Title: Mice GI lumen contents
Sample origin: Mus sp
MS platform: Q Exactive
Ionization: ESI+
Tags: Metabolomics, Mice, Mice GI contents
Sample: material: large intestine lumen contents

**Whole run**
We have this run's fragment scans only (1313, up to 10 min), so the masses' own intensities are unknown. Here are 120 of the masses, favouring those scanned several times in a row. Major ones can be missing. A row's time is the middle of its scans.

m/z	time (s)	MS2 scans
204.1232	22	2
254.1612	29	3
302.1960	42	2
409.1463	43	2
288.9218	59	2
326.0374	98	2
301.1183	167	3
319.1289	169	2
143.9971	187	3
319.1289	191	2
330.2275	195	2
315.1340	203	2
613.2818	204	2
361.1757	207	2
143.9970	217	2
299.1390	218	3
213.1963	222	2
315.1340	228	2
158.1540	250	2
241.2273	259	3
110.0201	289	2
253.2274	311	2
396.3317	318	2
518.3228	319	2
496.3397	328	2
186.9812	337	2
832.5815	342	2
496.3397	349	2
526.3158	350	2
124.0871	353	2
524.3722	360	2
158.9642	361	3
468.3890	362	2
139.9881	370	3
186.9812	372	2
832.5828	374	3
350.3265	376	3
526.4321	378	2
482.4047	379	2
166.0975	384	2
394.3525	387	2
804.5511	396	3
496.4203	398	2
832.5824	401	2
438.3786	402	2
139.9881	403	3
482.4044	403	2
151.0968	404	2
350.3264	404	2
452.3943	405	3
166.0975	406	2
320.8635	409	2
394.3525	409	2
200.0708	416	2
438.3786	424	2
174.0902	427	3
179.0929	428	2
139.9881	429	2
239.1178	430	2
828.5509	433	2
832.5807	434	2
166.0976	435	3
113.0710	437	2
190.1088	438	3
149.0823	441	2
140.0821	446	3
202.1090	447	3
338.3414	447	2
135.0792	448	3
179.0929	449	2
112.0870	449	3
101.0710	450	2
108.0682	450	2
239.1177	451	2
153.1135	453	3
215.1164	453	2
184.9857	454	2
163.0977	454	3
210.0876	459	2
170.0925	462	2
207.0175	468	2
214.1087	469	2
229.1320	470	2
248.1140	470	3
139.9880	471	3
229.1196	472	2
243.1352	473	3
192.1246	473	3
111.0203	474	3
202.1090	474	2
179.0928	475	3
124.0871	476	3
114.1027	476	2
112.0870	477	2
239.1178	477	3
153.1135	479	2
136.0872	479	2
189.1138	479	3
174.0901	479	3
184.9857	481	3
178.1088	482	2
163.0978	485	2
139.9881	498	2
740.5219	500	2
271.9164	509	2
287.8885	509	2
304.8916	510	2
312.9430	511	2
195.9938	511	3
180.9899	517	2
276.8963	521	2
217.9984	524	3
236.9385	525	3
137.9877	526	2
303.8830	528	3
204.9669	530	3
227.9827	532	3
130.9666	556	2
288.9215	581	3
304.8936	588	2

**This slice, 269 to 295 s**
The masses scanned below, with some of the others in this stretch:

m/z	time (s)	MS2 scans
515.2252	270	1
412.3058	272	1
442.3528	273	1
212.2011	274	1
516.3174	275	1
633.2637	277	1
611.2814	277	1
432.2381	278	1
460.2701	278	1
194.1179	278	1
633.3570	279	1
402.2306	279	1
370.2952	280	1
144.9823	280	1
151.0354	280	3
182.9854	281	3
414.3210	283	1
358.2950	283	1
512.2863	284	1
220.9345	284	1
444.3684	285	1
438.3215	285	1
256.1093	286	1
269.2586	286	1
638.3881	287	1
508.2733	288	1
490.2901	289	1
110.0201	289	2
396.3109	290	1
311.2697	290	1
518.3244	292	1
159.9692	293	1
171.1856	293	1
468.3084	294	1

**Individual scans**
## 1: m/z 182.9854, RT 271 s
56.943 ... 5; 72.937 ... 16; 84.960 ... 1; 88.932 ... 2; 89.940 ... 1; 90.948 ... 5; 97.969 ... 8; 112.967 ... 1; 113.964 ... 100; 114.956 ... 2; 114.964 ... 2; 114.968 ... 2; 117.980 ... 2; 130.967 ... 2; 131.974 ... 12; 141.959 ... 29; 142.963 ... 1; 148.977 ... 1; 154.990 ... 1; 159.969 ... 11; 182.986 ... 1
Reads as inorganic or metal-containing ion. Estimated probability 0.80.

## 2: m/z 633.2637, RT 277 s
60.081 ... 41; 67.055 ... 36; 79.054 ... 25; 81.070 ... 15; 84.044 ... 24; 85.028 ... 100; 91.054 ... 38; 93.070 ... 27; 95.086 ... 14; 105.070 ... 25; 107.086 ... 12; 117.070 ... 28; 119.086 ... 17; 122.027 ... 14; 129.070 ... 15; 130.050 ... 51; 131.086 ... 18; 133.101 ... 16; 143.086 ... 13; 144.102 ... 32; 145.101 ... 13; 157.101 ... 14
Fragments with one fitting formula: 157.101 C12H13+, 145.101 C11H13+, 144.102 C7H14NO2+, 143.086 C11H11+, 133.101 C10H13+, 131.086 C10H11+, 130.050 C5H8NO3+, 129.070 C10H9+, 119.086 C9H11+, 117.070 C9H9+, 107.086 C8H11+, 105.070 C8H9+, 95.086 C7H11+, 93.070 C7H9+, 91.054 C7H7+, 85.028 C4H5O2+, 84.044 C4H6NO+, 81.070 C6H9+, 79.054 C6H7+, 67.055 C5H7+, 60.081 C3H10N+.

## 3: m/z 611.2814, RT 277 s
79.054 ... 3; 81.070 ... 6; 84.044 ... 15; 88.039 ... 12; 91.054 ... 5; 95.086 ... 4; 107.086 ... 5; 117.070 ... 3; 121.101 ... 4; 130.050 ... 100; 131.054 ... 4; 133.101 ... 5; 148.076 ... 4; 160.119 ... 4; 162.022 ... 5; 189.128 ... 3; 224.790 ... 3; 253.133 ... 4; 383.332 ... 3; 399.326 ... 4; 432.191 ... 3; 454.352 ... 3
Candidate ion formulas, none certain: C29H43N2O12+, score 0.12. Fragments with one fitting formula: 130.050 C5H8NO3+, 88.039 C3H6NO2+, 84.044 C4H6NO+, 81.070 C6H9+.

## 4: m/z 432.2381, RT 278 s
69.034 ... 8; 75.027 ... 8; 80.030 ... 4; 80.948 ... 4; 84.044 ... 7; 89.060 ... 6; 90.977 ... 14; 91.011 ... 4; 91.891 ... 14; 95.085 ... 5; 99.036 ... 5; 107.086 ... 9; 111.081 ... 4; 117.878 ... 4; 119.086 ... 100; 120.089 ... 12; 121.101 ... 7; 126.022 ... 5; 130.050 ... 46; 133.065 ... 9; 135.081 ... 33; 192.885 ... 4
Tentative composition C24H34NO6+. Estimated probability 0.61.
Assigned peaks: 135.081 = C9H11O+ | 133.065 = C9H9O+ | 130.050 = C5H8NO3+ | 121.101 = C9H13+ | 119.086 = C9H11+ | 111.081 = C7H11O+ | 107.086 = C8H11+ | 95.085 = C7H11+ | 84.044 = C4H6NO+ | 69.034 = C4H5O+

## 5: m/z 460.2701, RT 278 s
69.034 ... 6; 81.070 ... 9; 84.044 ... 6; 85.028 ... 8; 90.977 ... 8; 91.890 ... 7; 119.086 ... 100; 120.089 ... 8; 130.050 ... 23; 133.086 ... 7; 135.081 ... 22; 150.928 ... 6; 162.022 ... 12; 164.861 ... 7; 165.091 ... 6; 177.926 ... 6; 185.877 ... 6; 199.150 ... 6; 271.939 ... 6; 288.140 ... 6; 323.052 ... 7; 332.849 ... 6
C27H34N5O2+; most likely C27H33N5O2 as [M+H]+. No structure assigned. Estimated probability 0.70.
Chance of each structure for C27H33N5O2 [M+H]+: CN1CCC(N2CCN(C(=O)C(NC(=O)c3ccc4cc[nH]c4c3)c3ccccc3)CC2)CC1, p=0.14 | not listed, p=0.86
Assigned peaks: 165.091 = C10H13O2+ | 135.081 = C9H11O+ | 119.086 = C9H11+ | 85.028 = C4H5O2+ | 84.044 = C4H6NO+ | 81.070 = C6H9+ | 69.034 = C4H5O+

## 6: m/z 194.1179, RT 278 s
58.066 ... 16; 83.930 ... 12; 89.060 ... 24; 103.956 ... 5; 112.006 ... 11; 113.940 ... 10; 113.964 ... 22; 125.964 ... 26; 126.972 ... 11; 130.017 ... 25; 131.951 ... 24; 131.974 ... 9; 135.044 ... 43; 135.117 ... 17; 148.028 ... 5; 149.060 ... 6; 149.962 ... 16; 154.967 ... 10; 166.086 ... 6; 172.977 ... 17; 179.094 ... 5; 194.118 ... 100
The ion is C11H16NO2+. A better scan would help confirm this.

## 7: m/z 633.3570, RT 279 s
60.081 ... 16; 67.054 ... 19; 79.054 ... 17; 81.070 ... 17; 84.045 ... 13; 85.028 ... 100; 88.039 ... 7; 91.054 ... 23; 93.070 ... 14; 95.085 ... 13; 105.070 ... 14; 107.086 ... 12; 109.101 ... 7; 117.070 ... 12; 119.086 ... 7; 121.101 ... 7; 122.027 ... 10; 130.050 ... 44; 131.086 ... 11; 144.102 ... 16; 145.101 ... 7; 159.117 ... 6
Candidate ion formulas, none certain: C34H53N2O7S+, score 0.37. Fragments with one fitting formula: 159.117 C12H15+, 145.101 C11H13+, 144.102 C7H14NO2+, 131.086 C10H11+, 130.050 C5H8NO3+, 121.101 C9H13+, 119.086 C9H11+, 117.070 C9H9+, 109.101 C8H13+, 107.086 C8H11+, 105.070 C8H9+, 95.085 C7H11+, 93.070 C7H9+, 91.054 C7H7+, 88.039 C3H6NO2+, 85.028 C4H5O2+, 84.045 C4H6NO+, 81.070 C6H9+, 79.054 C6H7+, 67.054 C5H7+, 60.081 C3H10N+.

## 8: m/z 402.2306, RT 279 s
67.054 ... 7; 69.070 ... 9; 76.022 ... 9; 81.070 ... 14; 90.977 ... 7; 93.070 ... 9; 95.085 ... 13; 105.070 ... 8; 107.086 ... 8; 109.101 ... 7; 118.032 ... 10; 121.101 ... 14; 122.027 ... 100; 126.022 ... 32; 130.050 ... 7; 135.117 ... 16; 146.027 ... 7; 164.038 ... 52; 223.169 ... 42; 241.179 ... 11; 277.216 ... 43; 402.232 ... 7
Tentative composition C20H36NO5S+. Estimated probability 0.88.
Assigned peaks: 402.232 = C20H36NO5S+ (precursor) | 277.216 = C18H29O2+ | 241.179 = C14H25O3+ | 223.169 = C14H23O2+ | 164.038 = C5H10NO3S+ | 146.027 = C5H8NO2S+ | 135.117 = C10H15+ | 130.050 = C5H8NO3+ | 126.022 = C2H8NO3S+ | 122.027 = C3H8NO2S+ | 121.101 = C9H13+ | 118.032 = C4H8NOS+ | 109.101 = C8H13+ | 107.086 = C8H11+ | 105.070 = C8H9+ | 95.085 = C7H11+ | 93.070 = C7H9+ | 81.070 = C6H9+ | 76.022 = C2H6NS+ | 69.070 = C5H9+ | 67.054 = C5H7+

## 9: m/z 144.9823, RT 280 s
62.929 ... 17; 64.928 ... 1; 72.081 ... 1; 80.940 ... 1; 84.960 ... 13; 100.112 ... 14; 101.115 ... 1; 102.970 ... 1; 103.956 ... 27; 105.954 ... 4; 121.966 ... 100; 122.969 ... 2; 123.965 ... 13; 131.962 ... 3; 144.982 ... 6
Reads as inorganic or metal-containing ion. Estimated probability 0.80.

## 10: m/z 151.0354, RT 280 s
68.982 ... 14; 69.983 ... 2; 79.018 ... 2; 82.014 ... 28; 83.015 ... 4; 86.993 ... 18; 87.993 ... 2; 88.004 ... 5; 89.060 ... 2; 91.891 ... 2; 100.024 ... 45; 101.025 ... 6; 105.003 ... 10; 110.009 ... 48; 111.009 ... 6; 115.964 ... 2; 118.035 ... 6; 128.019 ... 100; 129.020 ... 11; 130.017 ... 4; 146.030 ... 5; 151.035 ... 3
Probably not a sample metabolite as such: magnesium adduct ion, MgC5H7N2O2+. Estimated probability 0.79.

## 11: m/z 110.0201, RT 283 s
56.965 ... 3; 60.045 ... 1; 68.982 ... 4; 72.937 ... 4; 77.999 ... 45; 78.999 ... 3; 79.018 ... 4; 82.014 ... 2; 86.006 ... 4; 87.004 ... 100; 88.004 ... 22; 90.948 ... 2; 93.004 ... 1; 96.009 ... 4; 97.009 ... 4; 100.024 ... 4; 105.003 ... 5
Reads as inorganic or metal-containing ion. Estimated probability 0.91.

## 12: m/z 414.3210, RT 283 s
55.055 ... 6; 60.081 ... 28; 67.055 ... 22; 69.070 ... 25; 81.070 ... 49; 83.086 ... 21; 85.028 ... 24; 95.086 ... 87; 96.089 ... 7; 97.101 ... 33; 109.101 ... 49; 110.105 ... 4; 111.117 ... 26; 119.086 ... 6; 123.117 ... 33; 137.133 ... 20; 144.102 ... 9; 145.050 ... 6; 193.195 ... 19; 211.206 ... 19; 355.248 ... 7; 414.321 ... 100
The ion is C23H44NO5+. Estimated probability 1.00.
Assigned peaks: 414.321 = C23H44NO5+ (precursor) | 355.248 = C20H35O5+ | 211.206 = C14H27O+ | 193.195 = C14H25+ | 145.050 = C6H9O4+ | 144.102 = C7H14NO2+ | 137.133 = C10H17+ | 123.117 = C9H15+ | 119.086 = C9H11+ | 111.117 = C8H15+ | 109.101 = C8H13+ | 97.101 = C7H13+ | 95.086 = C7H11+ | 85.028 = C4H5O2+ | 83.086 = C6H11+ | 81.070 = C6H9+ | 69.070 = C5H9+ | 67.055 = C5H7+ | 60.081 = C3H10N+ | 55.055 = C4H7+

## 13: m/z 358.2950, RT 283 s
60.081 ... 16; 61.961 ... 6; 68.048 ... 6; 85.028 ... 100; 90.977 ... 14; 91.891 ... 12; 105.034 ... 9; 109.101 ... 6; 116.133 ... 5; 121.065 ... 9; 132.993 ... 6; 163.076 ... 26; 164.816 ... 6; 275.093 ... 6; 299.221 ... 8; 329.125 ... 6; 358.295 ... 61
CAR 13:0, C20H39NO4, [M+H]+; acylcarnitine by its class-specific fragments. The spectrum gives chain length, not branching or attachment site.
Assigned peaks: 358.295 = C20H40NO4+ (precursor) | 299.221 = C17H31O4+ | 163.076 = C10H11O2+ | 121.065 = C8H9O+ | 109.101 = C8H13+ | 105.034 = C7H5O+ | 85.028 = C4H5O2+ | 60.081 = C3H10N+

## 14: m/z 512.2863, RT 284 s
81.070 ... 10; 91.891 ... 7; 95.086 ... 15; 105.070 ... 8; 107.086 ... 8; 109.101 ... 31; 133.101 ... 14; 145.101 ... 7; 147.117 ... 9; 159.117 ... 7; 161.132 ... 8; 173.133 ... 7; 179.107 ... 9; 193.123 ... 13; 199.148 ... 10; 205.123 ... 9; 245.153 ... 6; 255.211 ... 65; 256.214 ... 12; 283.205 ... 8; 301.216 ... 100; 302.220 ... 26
Fragments with one fitting formula: 173.133 C13H17+, 161.132 C12H17+, 159.117 C12H15+, 147.117 C11H15+, 145.101 C11H13+, 133.101 C10H13+, 109.101 C8H13+, 107.086 C8H11+, 105.070 C8H9+, 95.086 C7H11+, 81.070 C6H9+.

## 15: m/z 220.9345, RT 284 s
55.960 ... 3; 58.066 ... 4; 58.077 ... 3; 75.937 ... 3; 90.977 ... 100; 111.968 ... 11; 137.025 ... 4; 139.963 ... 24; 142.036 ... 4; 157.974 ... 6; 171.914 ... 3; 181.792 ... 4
Reads as inorganic or metal-containing ion. Estimated probability 0.80.

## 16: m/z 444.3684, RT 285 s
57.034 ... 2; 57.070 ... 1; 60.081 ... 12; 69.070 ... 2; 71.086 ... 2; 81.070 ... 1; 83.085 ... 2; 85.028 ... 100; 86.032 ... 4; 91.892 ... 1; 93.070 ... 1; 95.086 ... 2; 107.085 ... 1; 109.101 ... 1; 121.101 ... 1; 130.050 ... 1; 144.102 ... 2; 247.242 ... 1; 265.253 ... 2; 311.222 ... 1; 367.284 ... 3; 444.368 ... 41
CAR 18:0;O, C25H49NO5, [M+H]+; acylcarnitine by its class-specific fragments. The places of the oxygens and of any double bond are not determined.
Assigned peaks: 444.368 = C25H50NO5+ (precursor) | 85.028 = C4H5O2+ | 60.081 = C3H10N+

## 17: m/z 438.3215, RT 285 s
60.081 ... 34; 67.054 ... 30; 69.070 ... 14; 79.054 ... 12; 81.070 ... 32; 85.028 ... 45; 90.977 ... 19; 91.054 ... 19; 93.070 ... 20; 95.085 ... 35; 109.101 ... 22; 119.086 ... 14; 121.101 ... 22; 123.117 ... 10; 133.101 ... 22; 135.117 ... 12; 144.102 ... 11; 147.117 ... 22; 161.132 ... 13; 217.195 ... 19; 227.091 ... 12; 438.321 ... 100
Lipid: CAR 18:3;O (C25H43NO5, [M+H]+). The places of the oxygens and of any double bond are not determined.
Assigned peaks: 438.321 = C25H44NO5+ (precursor) | 227.091 = C11H15O5+ | 217.195 = C16H25+ | 161.132 = C12H17+ | 147.117 = C11H15+ | 144.102 = C7H14NO2+ | 135.117 = C10H15+ | 133.101 = C10H13+ | 123.117 = C9H15+ | 121.101 = C9H13+ | 119.086 = C9H11+ | 109.101 = C8H13+ | 95.085 = C7H11+ | 93.070 = C7H9+ | 91.054 = C7H7+ | 85.028 = C4H5O2+ | 81.070 = C6H9+ | 79.054 = C6H7+ | 69.070 = C5H9+ | 67.054 = C5H7+ | 60.081 = C3H10N+

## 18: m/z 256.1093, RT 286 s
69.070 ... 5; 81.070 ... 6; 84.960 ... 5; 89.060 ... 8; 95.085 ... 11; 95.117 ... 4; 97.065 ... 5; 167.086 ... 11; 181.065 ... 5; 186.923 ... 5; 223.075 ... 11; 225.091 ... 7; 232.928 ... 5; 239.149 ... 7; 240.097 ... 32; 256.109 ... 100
Fragments with one fitting formula: 97.065 C6H9O+, 95.085 C7H11+, 89.060 C4H9O2+, 81.070 C6H9+, 69.070 C5H9+.

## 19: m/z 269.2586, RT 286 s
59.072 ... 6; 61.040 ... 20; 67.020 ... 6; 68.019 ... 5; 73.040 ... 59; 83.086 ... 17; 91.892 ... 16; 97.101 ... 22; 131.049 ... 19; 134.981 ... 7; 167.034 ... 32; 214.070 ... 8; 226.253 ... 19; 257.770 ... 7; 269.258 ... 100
The ion is C16H33N2O+. A better scan would help confirm this. Estimated probability 0.95.
Assigned peaks: 269.258 = C16H33N2O+ (precursor) | 226.253 = C15H32N+ | 97.101 = C7H13+ | 83.086 = C6H11+ | 73.040 = C2H5N2O+

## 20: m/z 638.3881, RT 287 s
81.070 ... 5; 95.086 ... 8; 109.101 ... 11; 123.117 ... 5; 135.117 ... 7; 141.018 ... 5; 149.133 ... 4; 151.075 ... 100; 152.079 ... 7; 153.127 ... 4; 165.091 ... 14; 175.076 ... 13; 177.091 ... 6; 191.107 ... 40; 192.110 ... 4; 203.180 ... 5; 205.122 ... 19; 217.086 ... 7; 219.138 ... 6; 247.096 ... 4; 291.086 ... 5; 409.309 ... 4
C34H56NO10+; most likely C34H52O10 as [M+NH4]+. No structure assigned. Estimated probability 0.98. Class: Prenol lipids.
Assigned peaks: 409.309 = C28H41O2+ | 291.086 = C15H15O6+ | 247.096 = C14H15O4+ | 219.138 = C14H19O2+ | 217.086 = C13H13O3+ | 205.122 = C13H17O2+ | 203.180 = C15H23+ | 191.107 = C12H15O2+ | 177.091 = C11H13O2+ | 175.076 = C11H11O2+ | 165.091 = C10H13O2+ | 153.127 = C10H17O+ | 151.075 = C9H11O2+ | 149.133 = C11H17+ | 141.018 = C6H5O4+ | 135.117 = C10H15+ | 123.117 = C9H15+ | 109.101 = C8H13+ | 95.086 = C7H11+ | 81.070 = C6H9+

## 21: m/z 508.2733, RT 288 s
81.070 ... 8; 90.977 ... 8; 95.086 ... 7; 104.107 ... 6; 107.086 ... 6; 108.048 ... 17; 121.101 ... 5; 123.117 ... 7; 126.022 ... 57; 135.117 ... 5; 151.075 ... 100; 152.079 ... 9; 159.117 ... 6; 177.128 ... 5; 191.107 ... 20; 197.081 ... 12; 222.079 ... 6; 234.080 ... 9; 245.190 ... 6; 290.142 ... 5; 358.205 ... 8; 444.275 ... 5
C27H42NO6S+; most likely C27H41NO6S as [M+H]+. No structure assigned. Estimated probability 0.89.
Chance of each structure for C27H41NO6S [M+H]+: CC(=CCCC1(C)CCc2cc(O)c(C)c(C)c2O1)CCC=C(C)CCC(=O)NCCS(=O)(=O)O (in silico), p=0.21 | not listed, p=0.79
Assigned peaks: 444.275 = C26H38NO5+ | 358.205 = C18H32NO4S+ | 290.142 = C13H24NO4S+ | 245.190 = C17H25O+ | 234.080 = C9H16NO4S+ | 222.079 = C8H16NO4S+ | 197.081 = C10H13O4+ | 191.107 = C12H15O2+ | 177.128 = C12H17O+ | 159.117 = C12H15+ | 151.075 = C9H11O2+ | 135.117 = C10H15+ | 126.022 = C2H8NO3S+ | 123.117 = C9H15+ | 121.101 = C9H13+ | 108.048 = C3H10NOS+ | 107.086 = C8H11+ | 104.107 = C5H14NO+ | 95.086 = C7H11+ | 81.070 = C6H9+

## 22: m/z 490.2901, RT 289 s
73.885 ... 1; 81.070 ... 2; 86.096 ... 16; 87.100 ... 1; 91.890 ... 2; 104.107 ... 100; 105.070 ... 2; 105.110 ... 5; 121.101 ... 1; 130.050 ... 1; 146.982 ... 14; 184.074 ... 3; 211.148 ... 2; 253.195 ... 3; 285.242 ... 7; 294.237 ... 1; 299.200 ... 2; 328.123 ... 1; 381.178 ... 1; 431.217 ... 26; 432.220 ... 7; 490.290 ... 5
Lipid LPC 14:0 (C22H46NO7P, [M+Na]+), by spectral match.
Assigned peaks: 490.290 = C22H46NNaO7P+ (precursor) | 431.217 = C19H37NaO7P+ | 285.242 = C17H33O3+ | 146.982 = C2H5NaO4P+ | 104.107 = C5H14NO+ | 86.096 = C5H12N+ | 81.070 = C6H9+

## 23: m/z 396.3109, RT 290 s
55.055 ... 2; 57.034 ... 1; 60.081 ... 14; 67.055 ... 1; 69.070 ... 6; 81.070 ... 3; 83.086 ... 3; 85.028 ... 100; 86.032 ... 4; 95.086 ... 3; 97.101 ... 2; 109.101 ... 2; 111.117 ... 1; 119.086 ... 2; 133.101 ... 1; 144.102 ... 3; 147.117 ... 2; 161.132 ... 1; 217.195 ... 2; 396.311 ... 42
The ion is C23H42NO4+. Estimated probability 1.00. Class: Fatty Acyls.
Assigned peaks: 396.311 = C23H42NO4+ (precursor) | 85.028 = C4H5O2+ | 69.070 = C5H9+ | 60.081 = C3H10N+

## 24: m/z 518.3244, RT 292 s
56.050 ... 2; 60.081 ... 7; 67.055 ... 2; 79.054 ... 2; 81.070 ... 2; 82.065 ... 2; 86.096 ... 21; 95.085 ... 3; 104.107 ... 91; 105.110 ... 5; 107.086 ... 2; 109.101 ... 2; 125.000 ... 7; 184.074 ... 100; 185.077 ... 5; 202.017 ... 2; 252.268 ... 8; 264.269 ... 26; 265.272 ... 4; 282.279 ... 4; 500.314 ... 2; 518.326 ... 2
[M+H]+ of LPC 18:3, C26H48NO7P (rule-based lipid annotation). Double-bond position and branching are not determined.
Assigned peaks: 518.326 = C26H49NO7P+ (precursor) | 264.269 = C18H34N+ | 252.268 = C17H34N+ | 184.074 = C5H15NO4P+ | 125.000 = C2H6O4P+ | 104.107 = C5H14NO+ | 86.096 = C5H12N+ | 60.081 = C3H10N+

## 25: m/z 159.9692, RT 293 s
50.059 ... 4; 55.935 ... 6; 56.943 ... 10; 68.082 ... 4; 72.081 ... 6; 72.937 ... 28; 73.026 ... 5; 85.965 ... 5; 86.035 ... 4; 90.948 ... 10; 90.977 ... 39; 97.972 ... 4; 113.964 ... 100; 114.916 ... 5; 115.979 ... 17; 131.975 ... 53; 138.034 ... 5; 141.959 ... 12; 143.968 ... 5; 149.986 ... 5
Reads as inorganic or metal-containing ion. Estimated probability 0.80.

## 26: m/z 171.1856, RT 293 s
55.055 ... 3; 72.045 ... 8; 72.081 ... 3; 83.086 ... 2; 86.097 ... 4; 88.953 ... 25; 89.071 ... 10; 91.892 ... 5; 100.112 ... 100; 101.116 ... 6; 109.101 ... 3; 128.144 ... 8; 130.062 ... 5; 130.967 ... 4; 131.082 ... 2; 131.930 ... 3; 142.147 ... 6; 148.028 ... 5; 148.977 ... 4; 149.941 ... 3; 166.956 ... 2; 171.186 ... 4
C10H23N2+; most likely C10H22N2 as [M+H]+. No structure assigned. Estimated probability 0.89.
Assigned peaks: 171.186 = C10H23N2+ (precursor) | 128.144 = C8H18N+ | 100.112 = C6H14N+

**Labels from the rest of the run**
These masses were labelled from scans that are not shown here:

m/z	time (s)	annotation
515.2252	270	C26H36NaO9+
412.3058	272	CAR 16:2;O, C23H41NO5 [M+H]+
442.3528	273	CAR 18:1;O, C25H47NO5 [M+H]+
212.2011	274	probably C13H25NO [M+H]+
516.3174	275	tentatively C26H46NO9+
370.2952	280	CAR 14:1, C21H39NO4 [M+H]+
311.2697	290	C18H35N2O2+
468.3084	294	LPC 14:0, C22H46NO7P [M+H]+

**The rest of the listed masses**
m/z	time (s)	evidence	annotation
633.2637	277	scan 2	unlabelled
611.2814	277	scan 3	unlabelled
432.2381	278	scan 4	tentatively C24H34NO6+
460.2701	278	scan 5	probably C27H33N5O2 [M+H]+
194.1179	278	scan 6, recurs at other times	probably C11H16NO2+ (perhaps background, or a peak's tail)
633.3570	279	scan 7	unlabelled
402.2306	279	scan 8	tentatively C20H36NO5S+
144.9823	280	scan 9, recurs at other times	probably an inorganic or metal-containing ion (perhaps background, or a peak's tail)
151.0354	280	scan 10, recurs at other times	probably a magnesium adduct ion (perhaps background, or a peak's tail)
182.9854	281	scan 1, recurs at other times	probably an inorganic or metal-containing ion (perhaps background, or a peak's tail)
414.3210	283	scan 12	C23H44NO5+
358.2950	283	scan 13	CAR 13:0, C20H39NO4 [M+H]+
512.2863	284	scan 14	unlabelled
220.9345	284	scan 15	probably an inorganic or metal-containing ion
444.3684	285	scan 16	CAR 18:0;O, C25H49NO5 [M+H]+
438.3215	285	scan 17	CAR 18:3;O, C25H43NO5 [M+H]+
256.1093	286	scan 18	unlabelled
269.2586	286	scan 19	probably C16H33N2O+
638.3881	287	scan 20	probably C34H52O10 [M+NH4]+
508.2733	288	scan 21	probably C27H41NO6S [M+H]+
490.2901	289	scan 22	putatively LPC 14:0, C22H46NO7P [M+Na]+
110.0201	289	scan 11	probably an inorganic or metal-containing ion
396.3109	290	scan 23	C23H42NO4+
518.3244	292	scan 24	LPC 18:3, C26H48NO7P [M+H]+
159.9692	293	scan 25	probably an inorganic or metal-containing ion
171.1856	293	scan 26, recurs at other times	probably C10H22N2 [M+H]+ (perhaps background, or a peak's tail)